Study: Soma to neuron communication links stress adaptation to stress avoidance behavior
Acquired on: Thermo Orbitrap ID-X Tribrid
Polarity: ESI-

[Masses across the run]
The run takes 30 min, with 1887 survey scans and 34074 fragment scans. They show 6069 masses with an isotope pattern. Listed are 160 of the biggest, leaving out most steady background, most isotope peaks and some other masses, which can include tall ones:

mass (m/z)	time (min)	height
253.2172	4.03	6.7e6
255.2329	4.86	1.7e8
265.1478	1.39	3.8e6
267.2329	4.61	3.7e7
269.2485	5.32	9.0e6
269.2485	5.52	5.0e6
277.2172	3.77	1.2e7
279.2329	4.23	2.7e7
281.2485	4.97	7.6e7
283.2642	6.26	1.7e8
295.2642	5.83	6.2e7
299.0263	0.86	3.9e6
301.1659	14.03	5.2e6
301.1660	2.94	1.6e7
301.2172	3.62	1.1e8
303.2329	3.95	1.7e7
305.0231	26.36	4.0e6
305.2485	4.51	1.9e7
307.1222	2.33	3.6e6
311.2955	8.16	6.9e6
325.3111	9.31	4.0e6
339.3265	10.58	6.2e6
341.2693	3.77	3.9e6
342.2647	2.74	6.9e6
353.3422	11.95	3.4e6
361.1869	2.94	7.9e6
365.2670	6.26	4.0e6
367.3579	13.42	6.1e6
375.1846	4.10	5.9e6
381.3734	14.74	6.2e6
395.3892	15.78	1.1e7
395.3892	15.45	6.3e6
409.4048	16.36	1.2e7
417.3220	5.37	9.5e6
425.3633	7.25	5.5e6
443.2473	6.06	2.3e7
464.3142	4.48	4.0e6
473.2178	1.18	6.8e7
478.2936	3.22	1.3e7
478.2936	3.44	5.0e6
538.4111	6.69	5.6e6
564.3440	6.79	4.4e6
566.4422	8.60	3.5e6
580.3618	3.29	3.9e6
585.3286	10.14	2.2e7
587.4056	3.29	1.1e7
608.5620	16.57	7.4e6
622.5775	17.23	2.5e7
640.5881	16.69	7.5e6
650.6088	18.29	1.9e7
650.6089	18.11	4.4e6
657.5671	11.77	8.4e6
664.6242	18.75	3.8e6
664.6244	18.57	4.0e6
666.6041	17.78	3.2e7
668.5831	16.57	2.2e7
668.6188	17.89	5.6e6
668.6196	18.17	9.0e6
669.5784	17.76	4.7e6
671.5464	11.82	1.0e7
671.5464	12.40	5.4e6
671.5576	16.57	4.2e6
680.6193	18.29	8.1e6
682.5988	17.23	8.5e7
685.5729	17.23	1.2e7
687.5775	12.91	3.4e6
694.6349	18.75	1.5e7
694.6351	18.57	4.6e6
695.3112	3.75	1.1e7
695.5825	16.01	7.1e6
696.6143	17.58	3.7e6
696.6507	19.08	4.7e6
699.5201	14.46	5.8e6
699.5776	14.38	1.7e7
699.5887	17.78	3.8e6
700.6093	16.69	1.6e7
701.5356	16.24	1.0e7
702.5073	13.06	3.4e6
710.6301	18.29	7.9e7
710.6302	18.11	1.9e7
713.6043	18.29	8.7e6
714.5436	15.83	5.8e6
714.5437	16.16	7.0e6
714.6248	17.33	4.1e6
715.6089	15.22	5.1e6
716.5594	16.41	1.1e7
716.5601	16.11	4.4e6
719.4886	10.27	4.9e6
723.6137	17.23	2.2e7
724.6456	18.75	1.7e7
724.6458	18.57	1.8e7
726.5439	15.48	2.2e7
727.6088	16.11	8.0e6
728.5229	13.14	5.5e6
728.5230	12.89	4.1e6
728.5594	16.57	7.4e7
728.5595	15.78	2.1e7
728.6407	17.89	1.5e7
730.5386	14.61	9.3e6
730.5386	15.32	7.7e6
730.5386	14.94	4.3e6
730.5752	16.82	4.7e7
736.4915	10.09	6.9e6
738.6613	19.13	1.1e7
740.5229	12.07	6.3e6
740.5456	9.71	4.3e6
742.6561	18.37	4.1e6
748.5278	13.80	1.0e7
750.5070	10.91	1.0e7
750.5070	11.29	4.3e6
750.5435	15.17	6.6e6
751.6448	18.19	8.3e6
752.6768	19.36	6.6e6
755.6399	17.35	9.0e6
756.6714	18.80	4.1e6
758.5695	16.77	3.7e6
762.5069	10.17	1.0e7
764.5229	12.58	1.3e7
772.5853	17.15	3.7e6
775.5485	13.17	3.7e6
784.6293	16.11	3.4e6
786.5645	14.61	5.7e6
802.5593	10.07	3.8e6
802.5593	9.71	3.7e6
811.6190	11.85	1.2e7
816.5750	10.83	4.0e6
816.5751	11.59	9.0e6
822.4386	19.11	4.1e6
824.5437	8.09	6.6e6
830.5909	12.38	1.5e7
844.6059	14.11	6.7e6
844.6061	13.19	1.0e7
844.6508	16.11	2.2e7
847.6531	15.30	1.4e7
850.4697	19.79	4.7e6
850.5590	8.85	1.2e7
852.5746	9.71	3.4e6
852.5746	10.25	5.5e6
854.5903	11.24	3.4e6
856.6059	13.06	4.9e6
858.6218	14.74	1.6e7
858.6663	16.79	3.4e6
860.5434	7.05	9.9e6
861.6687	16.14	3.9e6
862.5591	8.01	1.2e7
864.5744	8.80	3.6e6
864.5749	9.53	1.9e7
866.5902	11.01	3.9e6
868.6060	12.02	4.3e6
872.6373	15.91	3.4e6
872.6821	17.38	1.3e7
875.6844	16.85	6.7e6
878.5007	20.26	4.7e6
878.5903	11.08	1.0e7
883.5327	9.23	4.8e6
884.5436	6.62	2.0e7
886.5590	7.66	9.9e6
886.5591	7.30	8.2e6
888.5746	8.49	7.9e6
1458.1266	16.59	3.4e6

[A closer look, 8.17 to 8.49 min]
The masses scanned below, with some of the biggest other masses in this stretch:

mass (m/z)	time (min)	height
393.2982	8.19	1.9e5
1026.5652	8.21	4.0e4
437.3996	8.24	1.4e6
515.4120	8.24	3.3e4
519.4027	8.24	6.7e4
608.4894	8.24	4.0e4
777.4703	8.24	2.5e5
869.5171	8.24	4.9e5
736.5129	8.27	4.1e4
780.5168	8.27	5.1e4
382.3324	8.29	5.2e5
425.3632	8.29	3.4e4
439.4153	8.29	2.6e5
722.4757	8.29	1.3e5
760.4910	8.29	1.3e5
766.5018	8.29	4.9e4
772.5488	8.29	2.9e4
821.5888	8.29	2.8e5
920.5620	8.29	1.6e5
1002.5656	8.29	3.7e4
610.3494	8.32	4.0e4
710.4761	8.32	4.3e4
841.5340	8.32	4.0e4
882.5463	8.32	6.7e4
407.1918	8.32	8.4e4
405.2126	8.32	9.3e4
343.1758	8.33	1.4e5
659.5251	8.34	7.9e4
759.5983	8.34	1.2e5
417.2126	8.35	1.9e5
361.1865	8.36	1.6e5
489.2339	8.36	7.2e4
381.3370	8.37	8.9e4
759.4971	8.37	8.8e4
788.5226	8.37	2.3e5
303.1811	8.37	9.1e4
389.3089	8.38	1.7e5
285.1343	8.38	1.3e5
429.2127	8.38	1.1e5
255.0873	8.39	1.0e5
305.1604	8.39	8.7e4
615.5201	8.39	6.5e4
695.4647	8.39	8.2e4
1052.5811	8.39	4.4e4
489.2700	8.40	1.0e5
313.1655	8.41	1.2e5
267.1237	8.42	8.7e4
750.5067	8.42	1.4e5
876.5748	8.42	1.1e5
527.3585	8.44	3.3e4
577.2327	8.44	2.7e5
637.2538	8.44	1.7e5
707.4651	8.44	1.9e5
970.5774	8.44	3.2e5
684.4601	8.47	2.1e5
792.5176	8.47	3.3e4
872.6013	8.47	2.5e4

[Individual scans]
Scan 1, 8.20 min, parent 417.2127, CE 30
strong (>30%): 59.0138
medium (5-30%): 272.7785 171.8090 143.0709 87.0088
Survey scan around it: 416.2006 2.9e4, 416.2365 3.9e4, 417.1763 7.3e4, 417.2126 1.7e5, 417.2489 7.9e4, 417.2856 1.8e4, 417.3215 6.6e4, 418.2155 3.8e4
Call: Tentative composition C20H33O9-. The spectrum may be mixed.
Peaks:
59.0138 C2H3O2-
87.0088 C3H3O3-
143.0709 C7H11O3-

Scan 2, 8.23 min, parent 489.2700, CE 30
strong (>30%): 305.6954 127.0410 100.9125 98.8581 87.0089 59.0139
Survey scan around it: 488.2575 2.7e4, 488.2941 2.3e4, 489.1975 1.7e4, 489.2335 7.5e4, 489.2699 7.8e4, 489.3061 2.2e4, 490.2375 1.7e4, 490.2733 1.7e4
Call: Tentative composition C24H41O10-. This ion alone may not settle the call. The spectrum may be mixed.
Peaks:
59.0139 C2H3O2-
87.0089 C3H3O3-
127.0410 C6H7O3-

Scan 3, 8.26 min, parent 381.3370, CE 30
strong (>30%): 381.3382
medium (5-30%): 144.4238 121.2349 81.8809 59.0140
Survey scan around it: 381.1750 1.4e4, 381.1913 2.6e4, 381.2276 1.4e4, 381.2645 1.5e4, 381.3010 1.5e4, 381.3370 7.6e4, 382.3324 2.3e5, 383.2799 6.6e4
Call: Tentative composition C24H45O3-. Possibly formed in the source. The spectrum may be mixed.

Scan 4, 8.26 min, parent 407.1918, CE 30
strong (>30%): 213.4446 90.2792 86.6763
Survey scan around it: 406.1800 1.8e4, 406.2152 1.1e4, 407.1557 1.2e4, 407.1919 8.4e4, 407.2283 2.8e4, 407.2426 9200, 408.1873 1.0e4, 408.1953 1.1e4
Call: Tentative composition C18H31O10-. This scan alone may not settle the call. Much of the strong signal is not assigned to this ion.

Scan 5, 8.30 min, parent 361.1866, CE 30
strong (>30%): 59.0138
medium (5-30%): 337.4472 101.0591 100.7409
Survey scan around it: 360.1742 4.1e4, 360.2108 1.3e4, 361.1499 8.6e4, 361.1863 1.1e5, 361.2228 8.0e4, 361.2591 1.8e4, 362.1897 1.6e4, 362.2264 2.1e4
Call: The ion is C17H29O8-. This scan alone may not settle the call. The spectrum may be mixed.
Peaks:
59.0138 C2H3O2-

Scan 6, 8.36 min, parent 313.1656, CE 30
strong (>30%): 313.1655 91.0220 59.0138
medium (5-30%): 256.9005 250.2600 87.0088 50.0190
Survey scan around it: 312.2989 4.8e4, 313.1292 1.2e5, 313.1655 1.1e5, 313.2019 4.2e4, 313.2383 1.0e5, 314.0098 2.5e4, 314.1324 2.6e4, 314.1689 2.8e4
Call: Tentative composition C16H25O6-. This scan alone may not settle the call. The spectrum may be mixed.
Peaks:
59.0138 C2H3O2-
87.0088 C3H3O3-
313.1655 C16H25O6- precursor

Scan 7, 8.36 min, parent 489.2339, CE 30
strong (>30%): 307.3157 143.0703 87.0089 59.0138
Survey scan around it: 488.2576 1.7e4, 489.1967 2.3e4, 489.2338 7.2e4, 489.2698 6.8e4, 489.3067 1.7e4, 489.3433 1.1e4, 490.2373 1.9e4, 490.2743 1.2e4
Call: Tentative composition C23H37O11-. This scan alone may not settle the call. The spectrum may be mixed.
Peaks:
59.0138 C2H3O2-
87.0089 C3H3O3-

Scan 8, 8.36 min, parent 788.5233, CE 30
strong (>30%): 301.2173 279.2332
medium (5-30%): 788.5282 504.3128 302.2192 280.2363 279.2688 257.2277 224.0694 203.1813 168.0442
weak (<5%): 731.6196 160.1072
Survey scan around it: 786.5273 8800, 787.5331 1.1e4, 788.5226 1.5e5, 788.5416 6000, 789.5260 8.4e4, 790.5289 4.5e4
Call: Likely formula C45H76NO8P ([M-H]-, ion C45H75NO8P-). Class: Glycerophospholipids.
Structure candidates for C45H76NO8P [M-H]-, most likely first:
CCC=CCC=CCC=CCC=CCC=CCCCC(=O)OC(COC(=O)CCCCCCCC=CCC=CCCCCC)COP(=O)(O)OCCN(C)C (0.43)
CCC=CCC=CCC=CCC=CCC=CCCCC(=O)OCC(COP(=O)(O)OCCN(C)C)OC(=O)CCCCCCCC=CCC=CCCCCC (0.27)
something else (0.30)
Peaks:
203.1813 C15H23-
224.0694 C7H15NO5P-
257.2277 C19H29-
279.2332 C18H31O2-
279.2688 C19H35O-
301.2173 C20H29O2-
788.5282 C45H75NO8P- precursor

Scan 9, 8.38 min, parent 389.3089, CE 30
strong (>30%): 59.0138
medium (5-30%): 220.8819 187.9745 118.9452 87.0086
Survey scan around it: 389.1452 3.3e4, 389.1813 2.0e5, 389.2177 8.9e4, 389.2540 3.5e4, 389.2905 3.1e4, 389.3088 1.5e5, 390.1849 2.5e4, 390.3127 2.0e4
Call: Tentative formulas, best first: C22H45O3S-, score 0.32. The spectrum may be mixed.

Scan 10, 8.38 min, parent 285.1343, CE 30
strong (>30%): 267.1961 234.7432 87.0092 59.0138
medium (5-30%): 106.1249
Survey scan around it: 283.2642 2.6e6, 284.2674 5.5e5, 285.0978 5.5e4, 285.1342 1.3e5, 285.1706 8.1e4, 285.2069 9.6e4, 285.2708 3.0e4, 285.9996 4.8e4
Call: Tentative composition C14H21O6-. The spectrum may be mixed.
Peaks:
59.0138 C2H3O2-
87.0092 C3H3O3-

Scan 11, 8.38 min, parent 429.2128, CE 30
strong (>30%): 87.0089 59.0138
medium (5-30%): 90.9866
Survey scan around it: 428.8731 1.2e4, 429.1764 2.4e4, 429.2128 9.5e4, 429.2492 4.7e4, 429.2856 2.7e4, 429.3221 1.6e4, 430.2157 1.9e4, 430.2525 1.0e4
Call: The ion is C21H33O9-. This scan alone may not settle the call. The spectrum may be mixed.
Peaks:
59.0138 C2H3O2-
87.0089 C3H3O3-

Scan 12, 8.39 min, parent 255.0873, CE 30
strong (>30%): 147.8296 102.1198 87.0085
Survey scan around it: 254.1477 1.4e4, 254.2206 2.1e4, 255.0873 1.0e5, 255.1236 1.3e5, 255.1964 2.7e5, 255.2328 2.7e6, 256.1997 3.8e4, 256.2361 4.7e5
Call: Tentative composition C12H15O6-. The spectrum may be mixed.

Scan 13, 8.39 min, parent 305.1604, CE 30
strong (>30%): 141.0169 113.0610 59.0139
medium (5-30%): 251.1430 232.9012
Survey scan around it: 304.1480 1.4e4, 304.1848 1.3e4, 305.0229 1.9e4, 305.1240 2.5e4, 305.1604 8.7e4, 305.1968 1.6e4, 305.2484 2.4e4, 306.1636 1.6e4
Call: Tentative composition C14H25O7-. This scan alone may not settle the call.
Peaks:
59.0139 C2H3O2-
113.0610 C6H9O2-

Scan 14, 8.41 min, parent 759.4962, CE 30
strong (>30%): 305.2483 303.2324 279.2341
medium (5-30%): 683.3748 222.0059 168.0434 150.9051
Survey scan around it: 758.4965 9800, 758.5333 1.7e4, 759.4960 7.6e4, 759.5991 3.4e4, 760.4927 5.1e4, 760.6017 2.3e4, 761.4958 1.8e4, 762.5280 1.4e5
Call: The ion is C44H72O8P-.
Peaks:
168.0434 C8H8O4-•
303.2324 C20H31O2-
305.2483 C20H33O2-

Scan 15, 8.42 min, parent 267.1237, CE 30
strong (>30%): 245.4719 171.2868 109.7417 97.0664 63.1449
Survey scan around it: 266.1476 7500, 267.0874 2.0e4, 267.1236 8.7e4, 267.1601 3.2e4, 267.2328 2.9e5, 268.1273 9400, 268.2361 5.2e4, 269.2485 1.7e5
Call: Tentative composition C14H19O5-. This ion alone may not settle the call. The spectrum may be mixed.

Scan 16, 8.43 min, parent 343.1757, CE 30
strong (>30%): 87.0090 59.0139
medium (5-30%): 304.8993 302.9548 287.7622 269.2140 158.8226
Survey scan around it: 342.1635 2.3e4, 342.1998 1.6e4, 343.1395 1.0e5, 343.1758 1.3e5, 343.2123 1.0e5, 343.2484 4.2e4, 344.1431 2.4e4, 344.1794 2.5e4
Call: Tentative composition C17H27O7-. The spectrum may be mixed.
Peaks:
59.0139 C2H3O2-
87.0090 C3H3O3-

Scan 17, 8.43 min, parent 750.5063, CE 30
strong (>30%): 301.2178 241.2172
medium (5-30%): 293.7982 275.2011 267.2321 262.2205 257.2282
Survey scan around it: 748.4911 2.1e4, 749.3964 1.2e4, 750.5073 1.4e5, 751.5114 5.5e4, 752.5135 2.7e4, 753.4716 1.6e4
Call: Likely formula C42H74NO8P ([M-H]-, ion C42H73NO8P-). Class: Glycerophospholipids.
Structure candidates for C42H74NO8P [M-H]-, most likely first:
PE-NMe2(15:0/20:5(5Z,8Z,11Z,14Z,17Z)), CCC=CCC=CCC=CCC=CCC=CCCCC(=O)OC(COC(=O)CCCCCCCCCCCCCC)COP(=O)(O)OCCN(C)C (0.24)
PE-NMe2(20:5(5Z,8Z,11Z,14Z,17Z)/15:0), CCC=CCC=CCC=CCC=CCC=CCCCC(=O)OCC(COP(=O)(O)OCCN(C)C)OC(=O)CCCCCCCCCCCCCC (0.23)
something else (0.53)
Peaks:
241.2172 C15H29O2-
257.2282 C19H29-
267.2321 C17H31O2-
275.2011 C18H27O2-
301.2178 C20H29O2-

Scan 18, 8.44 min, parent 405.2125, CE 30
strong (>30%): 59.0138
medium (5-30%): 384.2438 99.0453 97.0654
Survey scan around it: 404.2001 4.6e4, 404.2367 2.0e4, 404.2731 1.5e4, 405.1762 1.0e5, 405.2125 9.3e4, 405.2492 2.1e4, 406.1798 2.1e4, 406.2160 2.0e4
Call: The ion is C19H33O9-.
Peaks:
59.0138 C2H3O2-
97.0654 C6H9O-
99.0453 C5H7O2-

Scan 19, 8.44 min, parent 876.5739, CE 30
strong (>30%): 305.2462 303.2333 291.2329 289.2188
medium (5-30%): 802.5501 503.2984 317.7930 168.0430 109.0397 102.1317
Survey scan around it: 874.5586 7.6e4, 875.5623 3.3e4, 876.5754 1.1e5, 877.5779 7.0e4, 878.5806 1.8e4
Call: The ion is C49H83NO10P-. Class: Glycerophospholipids.
Peaks:
168.0430 C4H11NO4P-
291.2329 C19H31O2-
303.2333 C20H31O2-
503.2984 C22H48O10P-
802.5501 C47H79O8P-•

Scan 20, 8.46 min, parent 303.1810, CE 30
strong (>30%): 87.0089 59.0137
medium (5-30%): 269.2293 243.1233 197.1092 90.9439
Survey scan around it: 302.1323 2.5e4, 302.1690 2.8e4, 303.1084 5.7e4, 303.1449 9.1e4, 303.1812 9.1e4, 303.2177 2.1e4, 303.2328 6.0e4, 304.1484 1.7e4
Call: The ion is C15H27O6-.
Peaks:
59.0137 C2H3O2-
87.0089 C3H3O3-
243.1233 C12H19O5- (C3H8O lost)

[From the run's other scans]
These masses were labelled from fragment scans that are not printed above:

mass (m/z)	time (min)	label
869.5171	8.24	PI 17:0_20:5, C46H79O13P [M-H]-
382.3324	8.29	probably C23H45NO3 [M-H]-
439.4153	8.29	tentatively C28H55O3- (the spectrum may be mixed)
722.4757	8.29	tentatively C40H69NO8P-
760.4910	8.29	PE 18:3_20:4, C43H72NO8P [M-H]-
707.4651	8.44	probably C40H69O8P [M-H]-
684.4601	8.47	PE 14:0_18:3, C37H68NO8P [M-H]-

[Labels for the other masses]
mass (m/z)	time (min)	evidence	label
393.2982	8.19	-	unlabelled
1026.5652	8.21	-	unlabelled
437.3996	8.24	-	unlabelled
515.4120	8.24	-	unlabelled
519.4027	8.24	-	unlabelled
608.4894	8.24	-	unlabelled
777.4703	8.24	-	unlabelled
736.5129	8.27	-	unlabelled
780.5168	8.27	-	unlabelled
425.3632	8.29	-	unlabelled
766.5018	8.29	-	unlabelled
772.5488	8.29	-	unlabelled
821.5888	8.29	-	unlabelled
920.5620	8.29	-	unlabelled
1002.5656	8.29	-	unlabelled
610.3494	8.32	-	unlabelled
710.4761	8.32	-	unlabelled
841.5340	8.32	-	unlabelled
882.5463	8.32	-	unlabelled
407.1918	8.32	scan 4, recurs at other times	tentatively C18H31O10- (the spectrum may be mixed) (perhaps background, or a peak's tail)
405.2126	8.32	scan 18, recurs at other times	C19H33O9- (perhaps background, or a peak's tail)
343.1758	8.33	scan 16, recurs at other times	tentatively C17H27O7- (the spectrum may be mixed) (perhaps background, or a peak's tail)
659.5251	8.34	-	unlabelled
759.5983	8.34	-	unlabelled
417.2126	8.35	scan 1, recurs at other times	tentatively C20H33O9- (the spectrum may be mixed) (perhaps background, or a peak's tail)
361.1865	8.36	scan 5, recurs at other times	probably C17H29O8- (the spectrum may be mixed) (perhaps background, or a peak's tail)
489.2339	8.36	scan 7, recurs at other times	tentatively C23H37O11- (the spectrum may be mixed) (perhaps background, or a peak's tail)
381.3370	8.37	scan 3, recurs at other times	tentatively C24H45O3- (the spectrum may be mixed) (perhaps background, or a peak's tail)
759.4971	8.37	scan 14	C44H72O8P-
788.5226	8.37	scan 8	probably C45H76NO8P [M-H]-
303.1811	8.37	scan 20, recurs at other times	C15H27O6- (perhaps background, or a peak's tail)
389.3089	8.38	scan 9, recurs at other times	unlabelled (perhaps background, or a peak's tail)
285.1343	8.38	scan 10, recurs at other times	tentatively C14H21O6- (the spectrum may be mixed) (perhaps background, or a peak's tail)
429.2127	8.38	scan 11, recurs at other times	probably C21H33O9- (the spectrum may be mixed) (perhaps background, or a peak's tail)
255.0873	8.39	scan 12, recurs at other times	tentatively C12H15O6- (the spectrum may be mixed) (perhaps background, or a peak's tail)
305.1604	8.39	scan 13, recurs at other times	tentatively C14H25O7- (perhaps background, or a peak's tail)
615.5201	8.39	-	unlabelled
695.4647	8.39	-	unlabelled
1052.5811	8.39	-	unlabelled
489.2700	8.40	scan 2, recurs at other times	tentatively C24H41O10- (the spectrum may be mixed) (perhaps background, or a peak's tail)
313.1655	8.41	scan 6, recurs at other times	tentatively C16H25O6- (the spectrum may be mixed) (perhaps background, or a peak's tail)
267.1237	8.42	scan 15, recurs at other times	tentatively C14H19O5- (the spectrum may be mixed) (perhaps background, or a peak's tail)
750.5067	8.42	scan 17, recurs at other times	probably C42H74NO8P [M-H]- (perhaps background, or a peak's tail)
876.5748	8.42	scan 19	C49H83NO10P-
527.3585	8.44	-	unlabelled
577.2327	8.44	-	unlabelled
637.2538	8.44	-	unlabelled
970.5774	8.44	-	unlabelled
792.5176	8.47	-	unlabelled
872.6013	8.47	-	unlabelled